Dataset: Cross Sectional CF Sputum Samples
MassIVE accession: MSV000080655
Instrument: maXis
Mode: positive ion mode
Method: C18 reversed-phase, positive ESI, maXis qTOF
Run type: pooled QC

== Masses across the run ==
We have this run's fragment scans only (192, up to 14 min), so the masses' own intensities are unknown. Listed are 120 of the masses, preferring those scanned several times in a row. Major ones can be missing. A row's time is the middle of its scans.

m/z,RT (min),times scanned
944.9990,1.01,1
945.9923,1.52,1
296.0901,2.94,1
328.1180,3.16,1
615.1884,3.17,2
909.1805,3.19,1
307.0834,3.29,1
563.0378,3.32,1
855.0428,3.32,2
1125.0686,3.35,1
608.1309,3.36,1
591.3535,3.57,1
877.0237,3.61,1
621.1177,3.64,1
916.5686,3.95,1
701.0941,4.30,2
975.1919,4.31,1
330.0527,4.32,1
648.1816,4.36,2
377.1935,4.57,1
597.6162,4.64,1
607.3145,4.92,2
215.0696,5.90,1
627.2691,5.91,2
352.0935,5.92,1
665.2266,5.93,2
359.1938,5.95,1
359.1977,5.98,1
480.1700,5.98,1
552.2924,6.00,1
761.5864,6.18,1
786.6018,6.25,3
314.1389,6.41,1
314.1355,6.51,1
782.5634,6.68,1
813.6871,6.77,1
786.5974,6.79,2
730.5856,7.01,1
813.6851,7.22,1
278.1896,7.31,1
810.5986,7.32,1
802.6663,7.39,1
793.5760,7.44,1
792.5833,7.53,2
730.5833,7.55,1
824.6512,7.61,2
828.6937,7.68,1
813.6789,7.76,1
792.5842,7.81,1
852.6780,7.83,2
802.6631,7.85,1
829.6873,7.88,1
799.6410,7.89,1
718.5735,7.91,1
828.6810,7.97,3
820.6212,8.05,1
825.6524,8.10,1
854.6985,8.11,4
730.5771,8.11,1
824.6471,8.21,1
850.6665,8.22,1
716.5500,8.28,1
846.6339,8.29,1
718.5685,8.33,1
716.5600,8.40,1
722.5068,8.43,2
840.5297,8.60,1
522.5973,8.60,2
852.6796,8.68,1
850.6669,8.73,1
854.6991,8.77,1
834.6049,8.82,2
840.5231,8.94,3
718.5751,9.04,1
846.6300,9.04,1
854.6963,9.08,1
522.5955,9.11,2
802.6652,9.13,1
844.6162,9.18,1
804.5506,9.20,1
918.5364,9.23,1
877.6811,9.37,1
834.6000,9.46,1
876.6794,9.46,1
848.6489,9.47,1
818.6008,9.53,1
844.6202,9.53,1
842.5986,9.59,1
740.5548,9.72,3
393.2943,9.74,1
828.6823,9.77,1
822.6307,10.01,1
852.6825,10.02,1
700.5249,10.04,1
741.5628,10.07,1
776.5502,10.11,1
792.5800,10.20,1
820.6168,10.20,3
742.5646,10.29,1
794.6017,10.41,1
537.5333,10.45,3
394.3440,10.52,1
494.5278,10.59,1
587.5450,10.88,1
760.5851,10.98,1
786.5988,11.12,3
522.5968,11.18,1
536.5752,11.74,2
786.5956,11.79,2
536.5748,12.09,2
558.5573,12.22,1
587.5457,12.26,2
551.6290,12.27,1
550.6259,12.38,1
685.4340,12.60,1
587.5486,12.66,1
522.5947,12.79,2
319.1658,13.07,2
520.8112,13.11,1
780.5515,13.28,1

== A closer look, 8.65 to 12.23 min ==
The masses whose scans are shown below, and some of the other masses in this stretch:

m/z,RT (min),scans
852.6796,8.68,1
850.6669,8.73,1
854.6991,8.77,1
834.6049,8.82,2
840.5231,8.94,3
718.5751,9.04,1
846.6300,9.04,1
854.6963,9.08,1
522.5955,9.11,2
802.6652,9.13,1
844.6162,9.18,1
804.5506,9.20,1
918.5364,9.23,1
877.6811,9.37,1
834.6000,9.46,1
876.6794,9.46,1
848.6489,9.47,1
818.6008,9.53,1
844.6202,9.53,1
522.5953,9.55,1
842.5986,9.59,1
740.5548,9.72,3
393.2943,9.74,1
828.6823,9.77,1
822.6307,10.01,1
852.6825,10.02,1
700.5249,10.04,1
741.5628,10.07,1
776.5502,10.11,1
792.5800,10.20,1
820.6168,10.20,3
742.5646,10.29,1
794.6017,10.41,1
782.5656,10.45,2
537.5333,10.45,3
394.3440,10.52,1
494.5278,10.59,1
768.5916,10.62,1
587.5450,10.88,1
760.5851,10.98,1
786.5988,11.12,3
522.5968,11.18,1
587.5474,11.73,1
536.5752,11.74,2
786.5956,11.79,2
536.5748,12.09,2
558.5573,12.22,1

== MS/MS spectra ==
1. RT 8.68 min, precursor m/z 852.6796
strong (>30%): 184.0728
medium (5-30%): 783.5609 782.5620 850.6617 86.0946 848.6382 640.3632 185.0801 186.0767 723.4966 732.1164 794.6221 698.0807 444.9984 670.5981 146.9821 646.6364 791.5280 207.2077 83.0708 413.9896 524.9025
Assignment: Likely formula C50H94NO7P ([M+H]+, ion C50H95NO7P+). Class: Glycerophospholipids.
Fragment ions: 185.0801 C9H13O4+

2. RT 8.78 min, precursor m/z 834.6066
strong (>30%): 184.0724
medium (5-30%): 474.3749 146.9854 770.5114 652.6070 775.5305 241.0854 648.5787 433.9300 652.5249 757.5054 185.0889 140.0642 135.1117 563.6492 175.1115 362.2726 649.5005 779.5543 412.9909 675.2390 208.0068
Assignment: Tentative composition C47H90KNO6P+. This ion alone may not settle the call.
Fragment ions: 563.6492 C40H83+; 241.0854 C15H13O3+; 175.1115 C12H15O+; 146.9854 C6H4KO2+

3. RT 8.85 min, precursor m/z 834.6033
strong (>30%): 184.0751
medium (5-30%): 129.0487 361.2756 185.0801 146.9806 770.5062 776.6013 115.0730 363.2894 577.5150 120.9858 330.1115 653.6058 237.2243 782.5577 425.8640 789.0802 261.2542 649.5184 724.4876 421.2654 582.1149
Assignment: Tentatively the lipid PC 40:5;O (C48H86NO9P, [M+H-H2O]+). This scan alone may not settle the call.
Fragment ions: 782.5577 C48H79O6P+•; 724.4876 C40H71NO8P+ loss of C8H14; 653.6058 C41H81O5+ loss of C7H4NO3P; 577.5150 C37H69O4+; 363.2894 C23H39O3+; 361.2756 C23H37O3+

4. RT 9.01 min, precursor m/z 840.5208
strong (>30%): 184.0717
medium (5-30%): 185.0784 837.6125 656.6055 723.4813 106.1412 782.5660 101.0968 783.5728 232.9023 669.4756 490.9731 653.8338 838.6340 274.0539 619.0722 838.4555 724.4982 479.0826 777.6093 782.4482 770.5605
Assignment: No confident formula. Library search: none.

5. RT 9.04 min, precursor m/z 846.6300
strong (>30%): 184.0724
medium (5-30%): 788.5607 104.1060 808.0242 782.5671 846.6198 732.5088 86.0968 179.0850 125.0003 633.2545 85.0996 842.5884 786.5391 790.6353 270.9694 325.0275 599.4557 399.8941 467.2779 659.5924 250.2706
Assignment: Tentative composition C48H90NNaO7P+. This ion alone may not settle the call.
Fragment ions: 788.5607 C44H80NNaO7P+ loss of C4H10; 732.5088 C41H74NaO7P+•; 599.4557 C36H65NaO3P+; 179.0850 C14H11+; 104.1060 C5H14NO+; 86.0968 C5H12N+

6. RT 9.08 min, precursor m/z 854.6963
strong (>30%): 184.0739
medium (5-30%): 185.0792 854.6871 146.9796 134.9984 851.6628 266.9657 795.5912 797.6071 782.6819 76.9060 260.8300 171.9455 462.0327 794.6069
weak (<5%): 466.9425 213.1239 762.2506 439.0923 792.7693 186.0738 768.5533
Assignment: Tentative composition C50H97NO7P+.
Fragment ions: 213.1239 C8H22O4P+

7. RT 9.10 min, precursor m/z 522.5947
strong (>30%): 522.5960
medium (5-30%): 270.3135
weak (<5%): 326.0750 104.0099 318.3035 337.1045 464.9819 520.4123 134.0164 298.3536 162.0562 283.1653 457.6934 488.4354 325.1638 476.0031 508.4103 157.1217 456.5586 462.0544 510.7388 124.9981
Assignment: Tentative composition C36H76N+.

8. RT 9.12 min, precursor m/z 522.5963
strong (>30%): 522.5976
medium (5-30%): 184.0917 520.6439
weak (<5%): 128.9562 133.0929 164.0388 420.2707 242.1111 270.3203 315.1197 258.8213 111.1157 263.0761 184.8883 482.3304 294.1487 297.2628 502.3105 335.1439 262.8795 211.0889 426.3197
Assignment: Tentative composition C36H76N+.

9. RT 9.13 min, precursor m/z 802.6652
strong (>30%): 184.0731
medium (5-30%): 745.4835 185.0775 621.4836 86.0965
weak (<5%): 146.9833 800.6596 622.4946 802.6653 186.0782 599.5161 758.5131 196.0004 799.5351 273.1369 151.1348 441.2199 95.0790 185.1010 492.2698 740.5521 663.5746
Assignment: Likely formula C46H92NO7P ([M+H]+, ion C46H93NO7P+). Class: Glycerophospholipids.
Fragment ions: 621.4836 C34H70O7P+ loss of C12H23N; 146.9833 C4H4O4P+; 86.0965 C5H12N+

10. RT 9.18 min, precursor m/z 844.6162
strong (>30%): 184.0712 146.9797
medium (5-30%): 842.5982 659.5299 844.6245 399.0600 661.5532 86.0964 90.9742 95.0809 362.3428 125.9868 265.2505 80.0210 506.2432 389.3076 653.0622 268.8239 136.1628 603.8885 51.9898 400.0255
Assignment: Tentative composition C48H88NNaO7P+. Class: Glycerophospholipids. This ion alone may not settle the call.
Fragment ions: 844.6245 precursor; 506.2432 C25H40NaO7P+•; 362.3428 C24H44NO+; 265.2505 C16H34NaO+; 86.0964 C5H12N+

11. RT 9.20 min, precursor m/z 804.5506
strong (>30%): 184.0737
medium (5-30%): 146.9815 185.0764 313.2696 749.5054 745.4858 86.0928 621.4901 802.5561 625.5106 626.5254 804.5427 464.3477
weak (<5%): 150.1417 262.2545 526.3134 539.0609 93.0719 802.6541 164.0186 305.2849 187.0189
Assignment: Probably PC 38:7, C46H78NO8P, as [M+H]+.
Fragment ions: 464.3477 C24H51NO5P+; 305.2849 C21H37O+; 262.2545 C18H32N+

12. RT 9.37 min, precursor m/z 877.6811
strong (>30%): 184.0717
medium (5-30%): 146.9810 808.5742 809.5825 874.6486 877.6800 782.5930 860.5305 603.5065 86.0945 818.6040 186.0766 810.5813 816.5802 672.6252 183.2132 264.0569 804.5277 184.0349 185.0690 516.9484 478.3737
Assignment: Tentatively the lipid SM 46:6;O3 (C51H93N2O7P, [M+H]+).
Fragment ions: 877.6800 precursor; 818.6040 C48H85NO7P+ loss of C3H9N; 185.0690 C4H14N2O4P+

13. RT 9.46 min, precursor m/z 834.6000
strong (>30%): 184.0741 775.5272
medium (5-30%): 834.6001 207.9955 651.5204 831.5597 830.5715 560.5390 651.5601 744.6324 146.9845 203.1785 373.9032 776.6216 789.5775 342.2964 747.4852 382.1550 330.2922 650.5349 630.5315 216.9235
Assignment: Probably PC 40:6, C48H84NO8P, as [M+H]+.
Fragment ions: 834.6001 precursor; 789.5775 C47H82O7P+ loss of CH3NO; 775.5272 C45H76O8P+ loss of C3H9N; 560.5390 C37H70NO2+; 382.1550 C22H25NO3P+; 203.1785 C15H23+; 146.9845 C4H4O4P+

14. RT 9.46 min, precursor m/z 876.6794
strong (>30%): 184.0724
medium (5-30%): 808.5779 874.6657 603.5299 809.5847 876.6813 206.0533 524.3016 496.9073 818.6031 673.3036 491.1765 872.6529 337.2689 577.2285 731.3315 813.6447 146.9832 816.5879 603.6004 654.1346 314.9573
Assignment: Tentatively the lipid PC O-44:6 (C52H94NO7P, [M+H]+).
Fragment ions: 876.6813 precursor; 818.6031 C48H85NO7P+ loss of C4H10; 146.9832 C4H4O4P+

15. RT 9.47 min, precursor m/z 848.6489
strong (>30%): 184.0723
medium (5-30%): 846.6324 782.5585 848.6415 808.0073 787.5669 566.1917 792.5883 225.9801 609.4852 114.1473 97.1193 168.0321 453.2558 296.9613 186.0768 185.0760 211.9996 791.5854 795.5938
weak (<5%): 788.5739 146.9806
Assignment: Tentatively the lipid PC O-42:6 (C50H90NO7P, [M+H]+). This scan alone may not settle the call.
Fragment ions: 792.5883 C46H83NO7P+ loss of C4H8

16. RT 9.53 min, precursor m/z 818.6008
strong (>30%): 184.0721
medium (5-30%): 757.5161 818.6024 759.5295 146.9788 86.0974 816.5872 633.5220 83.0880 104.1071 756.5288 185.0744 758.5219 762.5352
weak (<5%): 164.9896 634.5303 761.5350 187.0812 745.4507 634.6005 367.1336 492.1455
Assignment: Tentatively the lipid PC O-40:7 (C48H84NO7P, [M+H]+). This scan alone may not settle the call.
Fragment ions: 818.6024 precursor; 759.5295 C45H76O7P+ loss of C3H9N; 756.5288 C45H75NO6P+; 104.1071 C5H14NO+; 86.0974 C5H12N+

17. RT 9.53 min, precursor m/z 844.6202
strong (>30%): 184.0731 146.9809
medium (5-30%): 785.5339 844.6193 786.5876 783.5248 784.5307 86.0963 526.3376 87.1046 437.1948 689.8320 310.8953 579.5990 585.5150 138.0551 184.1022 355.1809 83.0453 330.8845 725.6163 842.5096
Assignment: Tentative composition C48H88NNaO7P+. Class: Glycerophospholipids. This ion alone may not settle the call.
Fragment ions: 844.6193 precursor; 146.9809 C2H5NaO4P+; 138.0551 C7H8NO2+; 86.0963 C5H12N+

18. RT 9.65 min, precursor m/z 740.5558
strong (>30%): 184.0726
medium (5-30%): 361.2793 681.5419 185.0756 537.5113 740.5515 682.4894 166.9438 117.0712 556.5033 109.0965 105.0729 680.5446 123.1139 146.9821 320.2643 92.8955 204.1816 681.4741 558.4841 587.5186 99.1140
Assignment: Probably PC O-34:4, C42H78NO7P, as [M+H]+.
Fragment ions: 681.5419 C40H76NO5P+•

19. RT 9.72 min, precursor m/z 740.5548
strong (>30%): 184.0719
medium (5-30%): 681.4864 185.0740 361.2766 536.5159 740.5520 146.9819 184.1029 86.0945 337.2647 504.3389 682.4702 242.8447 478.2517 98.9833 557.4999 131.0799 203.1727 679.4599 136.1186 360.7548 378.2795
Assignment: Likely formula C42H78NO7P ([M+H]+, ion C42H79NO7P+). Class: Glycerophospholipids.
Fragment ions: 681.4864 C39H70O7P+ loss of C3H9N; 378.2795 C26H36NO+; 361.2766 C26H35N+•; 98.9833 H4O4P+

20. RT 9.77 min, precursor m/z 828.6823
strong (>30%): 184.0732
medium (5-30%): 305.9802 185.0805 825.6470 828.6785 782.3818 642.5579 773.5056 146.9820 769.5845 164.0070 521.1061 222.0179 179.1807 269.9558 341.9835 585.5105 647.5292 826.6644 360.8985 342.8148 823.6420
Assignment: Probably PC O-40:2, C48H94NO7P, as [M+H]+.
Fragment ions: 828.6785 precursor; 642.5579 C38H77NO4P+ loss of C10H18O3; 185.0805 C9H13O4+

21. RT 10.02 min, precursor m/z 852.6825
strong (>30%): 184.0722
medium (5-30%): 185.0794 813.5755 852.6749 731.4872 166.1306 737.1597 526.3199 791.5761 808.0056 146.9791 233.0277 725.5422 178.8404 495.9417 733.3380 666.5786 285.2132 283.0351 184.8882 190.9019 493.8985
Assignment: Probably PC O-42:4, C50H94NO7P, as [M+H]+.
Fragment ions: 852.6749 precursor; 666.5786 C37H81NO6P+ loss of C13H14O; 283.0351 C12H12O6P+

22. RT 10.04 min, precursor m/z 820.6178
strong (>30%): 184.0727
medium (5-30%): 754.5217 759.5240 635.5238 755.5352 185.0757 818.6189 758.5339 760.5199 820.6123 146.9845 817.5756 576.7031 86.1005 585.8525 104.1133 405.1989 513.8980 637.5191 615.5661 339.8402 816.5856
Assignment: Probably PC O-40:6, C48H86NO7P, as [M+H]+.
Fragment ions: 820.6123 precursor; 146.9845 C4H4O4P+

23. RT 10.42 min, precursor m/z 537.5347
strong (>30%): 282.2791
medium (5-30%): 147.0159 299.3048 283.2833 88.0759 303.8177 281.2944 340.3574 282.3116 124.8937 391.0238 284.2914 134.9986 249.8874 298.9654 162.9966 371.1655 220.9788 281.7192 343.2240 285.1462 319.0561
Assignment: Likely formula C34H68N2O2 ([M+H]+, ion C34H69N2O2+). Class: Fatty Acyls.
Fragment ions: 340.3574 C22H46NO+ loss of C12H23NO; 299.3048 C18H39N2O+; 282.2791 C18H36NO+; 281.2944 C18H37N2+; 88.0759 C4H10NO+
Candidates for C34H68N2O2 [M+H]+, with the chance of each: N-[2-(hexadecanoylamino)ethyl]hexadecanamide, CCCCCCCCCCCCCCCC(=O)NCCNC(=O)CCCCCCCCCCCCCCC: 0.38; 2-hexyl-N-[2-(2-hexyldecanoylamino)ethyl]decanamide, CCCCCCCCC(CCCCCC)C(=O)NCCNC(=O)C(CCCCCC)CCCCCCCC: 0.09; other: 0.53

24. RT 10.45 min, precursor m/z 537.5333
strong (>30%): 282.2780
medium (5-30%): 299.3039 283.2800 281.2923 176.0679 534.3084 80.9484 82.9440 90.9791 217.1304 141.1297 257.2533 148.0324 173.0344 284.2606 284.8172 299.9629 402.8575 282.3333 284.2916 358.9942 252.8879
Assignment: Likely formula C34H68N2O2 ([M+H]+, ion C34H69N2O2+). Class: Fatty Acyls.
Fragment ions: 299.3039 C18H39N2O+; 282.2780 C18H36NO+
Candidates for C34H68N2O2 [M+H]+, with the chance of each: N-[2-(hexadecanoylamino)ethyl]hexadecanamide, CCCCCCCCCCCCCCCC(=O)NCCNC(=O)CCCCCCCCCCCCCCC: 0.38; 2-hexyl-N-[2-(2-hexyldecanoylamino)ethyl]decanamide, CCCCCCCCC(CCCCCC)C(=O)NCCNC(=O)C(CCCCCC)CCCCCCCC: 0.04; other: 0.58

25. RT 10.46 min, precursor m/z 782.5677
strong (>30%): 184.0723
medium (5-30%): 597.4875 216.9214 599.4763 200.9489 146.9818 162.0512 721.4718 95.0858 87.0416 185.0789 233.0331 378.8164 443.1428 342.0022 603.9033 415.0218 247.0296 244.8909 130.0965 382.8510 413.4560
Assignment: Probably PC 36:4, C44H80NO8P, as [M+H]+.
Fragment ions: 95.0858 C7H11+

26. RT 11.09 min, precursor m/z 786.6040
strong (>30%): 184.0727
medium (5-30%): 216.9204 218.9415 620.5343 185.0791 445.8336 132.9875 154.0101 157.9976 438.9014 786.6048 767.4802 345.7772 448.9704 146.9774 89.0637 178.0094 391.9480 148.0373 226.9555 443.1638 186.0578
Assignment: Tentative composition C44H85NO8P+. This scan alone may not settle the call.

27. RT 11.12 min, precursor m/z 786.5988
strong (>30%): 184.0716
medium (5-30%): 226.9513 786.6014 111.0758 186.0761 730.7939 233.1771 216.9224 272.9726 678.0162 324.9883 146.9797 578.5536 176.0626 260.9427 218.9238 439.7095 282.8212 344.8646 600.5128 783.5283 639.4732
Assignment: Tentative composition C44H85NO8P+.

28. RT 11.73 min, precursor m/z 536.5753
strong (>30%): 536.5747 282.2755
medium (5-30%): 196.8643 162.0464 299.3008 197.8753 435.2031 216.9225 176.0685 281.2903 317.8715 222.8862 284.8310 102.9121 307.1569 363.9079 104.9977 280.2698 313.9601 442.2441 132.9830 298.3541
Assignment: Tentative composition C36H74NO+. This scan alone may not settle the call. Some main peaks are unassigned, so the spectrum may be mixed.

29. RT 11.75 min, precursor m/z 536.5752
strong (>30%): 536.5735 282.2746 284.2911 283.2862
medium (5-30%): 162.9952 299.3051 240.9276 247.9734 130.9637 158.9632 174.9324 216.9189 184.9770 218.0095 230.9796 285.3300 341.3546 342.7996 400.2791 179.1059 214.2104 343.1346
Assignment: Tentative composition C36H74NO+. Some main peaks are unassigned, so the spectrum may be mixed.

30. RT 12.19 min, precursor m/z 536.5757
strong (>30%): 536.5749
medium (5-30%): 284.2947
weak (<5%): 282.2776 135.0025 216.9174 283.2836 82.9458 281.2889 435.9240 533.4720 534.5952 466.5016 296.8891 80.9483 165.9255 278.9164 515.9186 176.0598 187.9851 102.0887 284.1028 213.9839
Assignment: Tentative composition C36H74NO+.

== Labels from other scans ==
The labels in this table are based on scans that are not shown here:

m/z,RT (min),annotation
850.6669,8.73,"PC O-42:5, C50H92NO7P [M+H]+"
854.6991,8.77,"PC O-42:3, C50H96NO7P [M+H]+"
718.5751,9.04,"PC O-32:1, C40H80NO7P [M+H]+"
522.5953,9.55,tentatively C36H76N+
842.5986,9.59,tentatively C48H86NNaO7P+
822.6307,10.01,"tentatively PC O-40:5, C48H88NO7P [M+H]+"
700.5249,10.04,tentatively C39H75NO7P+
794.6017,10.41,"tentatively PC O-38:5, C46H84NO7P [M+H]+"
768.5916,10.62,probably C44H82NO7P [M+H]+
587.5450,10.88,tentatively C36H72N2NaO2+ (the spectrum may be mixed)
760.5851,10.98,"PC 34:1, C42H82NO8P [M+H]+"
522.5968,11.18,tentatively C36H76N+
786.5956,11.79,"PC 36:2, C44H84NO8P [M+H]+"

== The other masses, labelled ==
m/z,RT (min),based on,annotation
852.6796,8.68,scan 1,probably C50H94NO7P [M+H]+
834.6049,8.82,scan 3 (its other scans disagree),"tentatively PC 40:5;O, C48H86NO9P [M+H-H2O]+"
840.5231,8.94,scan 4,no label
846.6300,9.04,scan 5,tentatively C48H90NNaO7P+
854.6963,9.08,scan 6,tentatively C50H97NO7P+
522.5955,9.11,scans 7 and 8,tentatively C36H76N+
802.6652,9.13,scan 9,probably C46H92NO7P [M+H]+
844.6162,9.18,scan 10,tentatively C48H88NNaO7P+
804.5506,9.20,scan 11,"likely PC 38:7, C46H78NO8P [M+H]+"
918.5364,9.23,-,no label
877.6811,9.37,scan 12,"tentatively SM 46:6;O3, C51H93N2O7P [M+H]+"
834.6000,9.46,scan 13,"likely PC 40:6, C48H84NO8P [M+H]+"
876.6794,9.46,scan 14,"tentatively PC O-44:6, C52H94NO7P [M+H]+"
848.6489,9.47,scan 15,"tentatively PC O-42:6, C50H90NO7P [M+H]+"
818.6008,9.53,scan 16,"tentatively PC O-40:7, C48H84NO7P [M+H]+"
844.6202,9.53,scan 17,tentatively C48H88NNaO7P+
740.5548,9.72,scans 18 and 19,"likely PC O-34:4, C42H78NO7P [M+H]+"
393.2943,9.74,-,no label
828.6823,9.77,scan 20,"likely PC O-40:2, C48H94NO7P [M+H]+"
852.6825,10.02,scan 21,"likely PC O-42:4, C50H94NO7P [M+H]+"
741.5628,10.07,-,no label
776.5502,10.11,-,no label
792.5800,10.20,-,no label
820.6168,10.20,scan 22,"likely PC O-40:6, C48H86NO7P [M+H]+"
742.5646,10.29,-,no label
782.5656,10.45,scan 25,"likely PC 36:4, C44H80NO8P [M+H]+"
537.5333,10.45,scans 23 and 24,probably C34H68N2O2 [M+H]+
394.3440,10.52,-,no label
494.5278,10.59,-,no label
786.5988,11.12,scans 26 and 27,tentatively C44H85NO8P+
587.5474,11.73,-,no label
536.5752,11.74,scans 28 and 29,tentatively C36H74NO+ (the spectrum may be mixed)
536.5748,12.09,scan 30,tentatively C36H74NO+
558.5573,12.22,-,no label